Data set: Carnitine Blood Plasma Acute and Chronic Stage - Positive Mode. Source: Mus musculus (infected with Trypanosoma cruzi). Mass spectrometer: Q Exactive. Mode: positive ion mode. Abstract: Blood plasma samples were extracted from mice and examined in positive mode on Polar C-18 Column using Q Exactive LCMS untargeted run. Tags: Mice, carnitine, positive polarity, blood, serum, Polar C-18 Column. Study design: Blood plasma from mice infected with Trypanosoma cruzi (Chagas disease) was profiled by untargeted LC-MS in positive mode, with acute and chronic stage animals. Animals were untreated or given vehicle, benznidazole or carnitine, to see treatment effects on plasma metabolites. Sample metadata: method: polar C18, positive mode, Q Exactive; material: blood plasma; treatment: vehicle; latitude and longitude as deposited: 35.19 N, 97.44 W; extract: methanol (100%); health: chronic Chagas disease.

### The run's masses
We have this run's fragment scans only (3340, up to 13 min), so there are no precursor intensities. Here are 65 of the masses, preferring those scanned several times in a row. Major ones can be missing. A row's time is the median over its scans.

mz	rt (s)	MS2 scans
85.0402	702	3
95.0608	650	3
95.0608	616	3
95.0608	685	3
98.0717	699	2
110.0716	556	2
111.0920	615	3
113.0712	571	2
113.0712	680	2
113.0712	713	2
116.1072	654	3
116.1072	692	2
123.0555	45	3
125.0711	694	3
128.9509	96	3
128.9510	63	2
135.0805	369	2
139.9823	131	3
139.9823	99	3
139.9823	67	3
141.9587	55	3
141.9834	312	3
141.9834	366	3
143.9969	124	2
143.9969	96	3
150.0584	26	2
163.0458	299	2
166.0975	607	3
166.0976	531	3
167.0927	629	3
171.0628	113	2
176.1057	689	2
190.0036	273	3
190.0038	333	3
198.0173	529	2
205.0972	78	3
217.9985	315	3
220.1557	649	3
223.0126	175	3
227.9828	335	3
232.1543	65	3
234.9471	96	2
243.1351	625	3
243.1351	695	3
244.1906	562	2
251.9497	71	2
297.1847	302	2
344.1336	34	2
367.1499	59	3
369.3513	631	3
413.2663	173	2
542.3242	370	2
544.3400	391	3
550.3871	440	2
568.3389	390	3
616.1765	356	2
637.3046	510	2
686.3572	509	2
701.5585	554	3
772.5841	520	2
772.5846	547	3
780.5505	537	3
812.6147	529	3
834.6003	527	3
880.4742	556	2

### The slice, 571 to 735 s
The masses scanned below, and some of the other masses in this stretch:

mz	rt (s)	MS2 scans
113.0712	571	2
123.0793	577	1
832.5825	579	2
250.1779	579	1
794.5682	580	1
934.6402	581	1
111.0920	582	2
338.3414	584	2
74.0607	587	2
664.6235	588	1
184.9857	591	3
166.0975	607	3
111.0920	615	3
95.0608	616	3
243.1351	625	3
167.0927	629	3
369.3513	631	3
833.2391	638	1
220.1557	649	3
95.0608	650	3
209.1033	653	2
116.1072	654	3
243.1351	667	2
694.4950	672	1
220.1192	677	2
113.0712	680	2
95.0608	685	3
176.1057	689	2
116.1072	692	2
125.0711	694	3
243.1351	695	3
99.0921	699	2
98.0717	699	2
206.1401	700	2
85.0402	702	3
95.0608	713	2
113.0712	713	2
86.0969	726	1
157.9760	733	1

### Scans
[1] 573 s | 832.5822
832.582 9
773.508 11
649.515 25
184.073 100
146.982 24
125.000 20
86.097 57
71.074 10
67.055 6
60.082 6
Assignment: Best ion formula, uncertain: C46H84NNaO8P+. Confidence 0.57. Likely class: Glycerophospholipids.
Peaks:
832.582: C46H84NNaO8P+ precursor
773.508: C43H75NaO8P+ (C3H9N lost)
146.982: C2H5NaO4P+
86.097: C5H12N+
67.055: C5H7+
60.082: C3H10N+

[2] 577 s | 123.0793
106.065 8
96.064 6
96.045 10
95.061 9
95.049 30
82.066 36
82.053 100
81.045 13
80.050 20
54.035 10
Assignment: By mass alone: 95.061 C5H7N2+, 95.049 C6H7O+, 82.066 C5H8N+, 81.045 C4H5N2+, 80.050 C5H6N+, 54.035 C3H4N+. No confident formula. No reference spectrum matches.

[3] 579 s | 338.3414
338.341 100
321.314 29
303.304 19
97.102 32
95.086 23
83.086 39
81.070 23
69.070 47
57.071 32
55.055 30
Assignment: C22H44NO+; most likely C22H43NO as [M+H]+. No structure assigned. Confidence 0.94. Likely class: Fatty Acyls.
Peaks:
338.341: C22H44NO+ precursor
303.304: C22H39+ (H2O + NH3 lost)
97.102: C7H13+
95.086: C7H11+
83.086: C6H11+
81.070: C6H9+
69.070: C5H9+
57.071: C4H9+
55.055: C4H7+

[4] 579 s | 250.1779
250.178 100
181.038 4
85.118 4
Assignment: The ion is C13H25NNaO2+. This ion alone may not settle the call.

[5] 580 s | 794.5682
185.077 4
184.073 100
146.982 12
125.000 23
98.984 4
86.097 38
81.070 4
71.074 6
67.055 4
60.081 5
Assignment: Best ion formula, uncertain: C45H81NO8P+.
Peaks:
184.073: C5H15NO4P+
125.000: C2H6O4P+
98.984: H4O4P+
86.097: C5H12N+
67.055: C5H7+
60.081: C3H10N+

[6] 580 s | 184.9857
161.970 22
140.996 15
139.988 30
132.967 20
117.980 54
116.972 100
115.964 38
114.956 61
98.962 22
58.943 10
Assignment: Likely inorganic or metal-containing ion. Confidence 0.80.

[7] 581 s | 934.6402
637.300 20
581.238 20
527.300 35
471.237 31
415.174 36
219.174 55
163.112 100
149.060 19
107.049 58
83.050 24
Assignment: Likely CC(C)(C)c1cc(CCC(=O)OCC(CO)(COC(=O)CCc2cc(C(C)(C)C)c(O)c(C(C)(C)C)c2)COC(=O)CCc2cc(C(C)(C)C)c(O)c(C(C)(C)C)c2)cc(C(C)(C)C)c1O (C56H84O10, [M+NH4]+). Confidence 0.75. Likely class: Benzene and substituted derivatives.
Peaks:
637.300: C36H45O10+
581.238: C32H37O10+
527.300: C31H43O7+
471.237: C27H35O7+
415.174: C23H27O7+
219.174: C15H23O+ (*Cc1cc(C(C)(C)C)c(O)c(C(C)(C)C)c1)
163.112: C11H15O+
149.060: C9H9O2+
107.049: C7H7O+ hydroxybenzyl
83.050: C5H7O+
Possible structures for C56H84O10 [M+NH4]+ (probability):
CC(C)(C)c1cc(CCC(=O)OCC(CO)(COC(=O)CCc2cc(C(C)(C)C)c(O)c(C(C)(C)C)c2)COC(=O)CCc2cc(C(C)(C)C)c(O)c(C(C)(C)C)c2)cc(C(C)(C)C)c1O: 75%
something else: 25%

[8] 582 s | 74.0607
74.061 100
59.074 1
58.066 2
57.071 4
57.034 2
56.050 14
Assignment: Best ion formula, uncertain: C3H8NO+. Confidence 0.89.
Peaks:
74.061: C3H8NO+ precursor
57.034: C3H5O+ (NH3 lost)
56.050: C3H6N+ (H2O lost)
Possible structures for C3H7NO [M+H]+ (probability):
2-aminoprop-2-en-1-ol, C=C(N)CO: 15%
N-Methylacetamide, CNC(C)=O: 11%
Propanamide, CCC(N)=O: 9%
3-aminoprop-2-en-1-ol, NC=CCO: 8%
Aminoacetone, CC(=O)CN: 7%
something else: 50%

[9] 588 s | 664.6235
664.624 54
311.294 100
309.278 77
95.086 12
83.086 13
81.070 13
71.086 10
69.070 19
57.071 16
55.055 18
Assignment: C42H82NO4+; most likely C42H82NO4 as [M]+. No structure assigned. Confidence 0.79. Likely class: Fatty Acyls.
Peaks:
664.624: C42H82NO4+ precursor
311.294: C20H39O2+
309.278: C20H37O2+
95.086: C7H11+
83.086: C6H11+
81.070: C6H9+
71.086: C5H11+
69.070: C5H9+
57.071: C4H9+
55.055: C4H7+
Possible structures for C42H82NO4 [M]+ (probability):
CCCCCCCCC=CCCCCCCCC(=O)OCC[N+](C)(C)CCOC(=O)CCCCCCCCCCCCCCCCC (in silico): 20%
something else: 80%

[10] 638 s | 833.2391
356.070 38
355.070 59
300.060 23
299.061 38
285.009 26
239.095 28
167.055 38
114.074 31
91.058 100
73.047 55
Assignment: Likely siloxane background ion. Confidence 0.95.

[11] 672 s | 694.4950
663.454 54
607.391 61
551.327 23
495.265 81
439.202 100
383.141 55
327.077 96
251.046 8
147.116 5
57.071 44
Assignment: Mass differences fit CH5N to 663.454. By mass alone: 57.071 C4H9+. No confident formula. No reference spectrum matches.

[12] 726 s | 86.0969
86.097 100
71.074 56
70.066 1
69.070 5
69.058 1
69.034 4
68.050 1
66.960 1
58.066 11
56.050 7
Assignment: Best ion formula, uncertain: C5H12N+. Confidence 0.84.
Peaks:
86.097: C5H12N+ precursor
69.070: C5H9+ (NH3 lost)
58.066: C3H8N+ (C2H4 lost)
56.050: C3H6N+ (C2H6 lost)
Possible structures (probability):
n,n,n-trimethylethenaminium, C=C[N+](C)(C)C as [M]+: 17%
diethyl(methanidylidene)azanium, [CH-]=[N+](CC)CC as [M+H]+: 7%
N-ethenyl-N-methylethanamine, C=CN(C)CC as [M+H]+: 3%
something else: 73%

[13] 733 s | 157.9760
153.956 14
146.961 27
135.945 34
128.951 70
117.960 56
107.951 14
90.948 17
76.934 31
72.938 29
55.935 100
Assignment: Likely inorganic or metal-containing ion. Confidence 0.80.

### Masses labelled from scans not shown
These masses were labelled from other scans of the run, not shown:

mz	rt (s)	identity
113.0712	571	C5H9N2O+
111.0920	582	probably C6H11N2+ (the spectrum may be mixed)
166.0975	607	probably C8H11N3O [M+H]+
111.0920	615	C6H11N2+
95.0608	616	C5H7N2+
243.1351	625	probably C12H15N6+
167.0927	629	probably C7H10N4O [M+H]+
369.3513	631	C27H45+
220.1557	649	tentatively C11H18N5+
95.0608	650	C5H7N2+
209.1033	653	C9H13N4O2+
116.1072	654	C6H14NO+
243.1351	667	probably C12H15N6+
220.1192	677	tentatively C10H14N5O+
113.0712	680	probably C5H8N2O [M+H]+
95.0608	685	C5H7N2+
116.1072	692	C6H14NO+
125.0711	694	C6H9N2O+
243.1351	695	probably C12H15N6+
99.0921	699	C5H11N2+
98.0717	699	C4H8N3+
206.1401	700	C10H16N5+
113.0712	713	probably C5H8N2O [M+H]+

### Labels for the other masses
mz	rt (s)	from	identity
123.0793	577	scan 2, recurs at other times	not assigned (perhaps background, or a peak's tail)
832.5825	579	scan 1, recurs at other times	tentatively C46H84NNaO8P+ (perhaps background, or a peak's tail)
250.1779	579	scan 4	probably C13H25NNaO2+
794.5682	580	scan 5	tentatively C45H81NO8P+
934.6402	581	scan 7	likely CC(C)(C)c1cc(CCC(=O)OCC(CO)(COC(=O)CCc2cc(C(C)(C)C)c(O)c(C(C)(C)C)c2)COC(=O)CCc2cc(C(C)(C)C)c(O)c(C(C)(C)C)c2)cc(C(C)(C)C)c1O, C56H84O10 [M+NH4]+, usually a lab contaminant
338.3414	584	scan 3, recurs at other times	probably C22H43NO [M+H]+ (perhaps background, or a peak's tail)
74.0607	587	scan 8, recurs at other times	tentatively C3H8NO+ (perhaps background, or a peak's tail)
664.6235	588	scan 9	probably C42H82NO4 [M]+
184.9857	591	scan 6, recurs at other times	probably an inorganic or metal-containing ion (perhaps background, or a peak's tail)
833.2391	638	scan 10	probably a siloxane background ion
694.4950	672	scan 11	not assigned
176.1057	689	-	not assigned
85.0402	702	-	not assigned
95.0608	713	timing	probably [M+H-H2O]+ of the molecule that gives 113.0712 (C5H8N2O)
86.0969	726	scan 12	tentatively C5H12N+
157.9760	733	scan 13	probably an inorganic or metal-containing ion

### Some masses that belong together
- At 713 s, 2 masses probably come from one molecule, C5H8N2O: 113.0712 [M+H]+ and 95.0608 [M+H-H2O]+.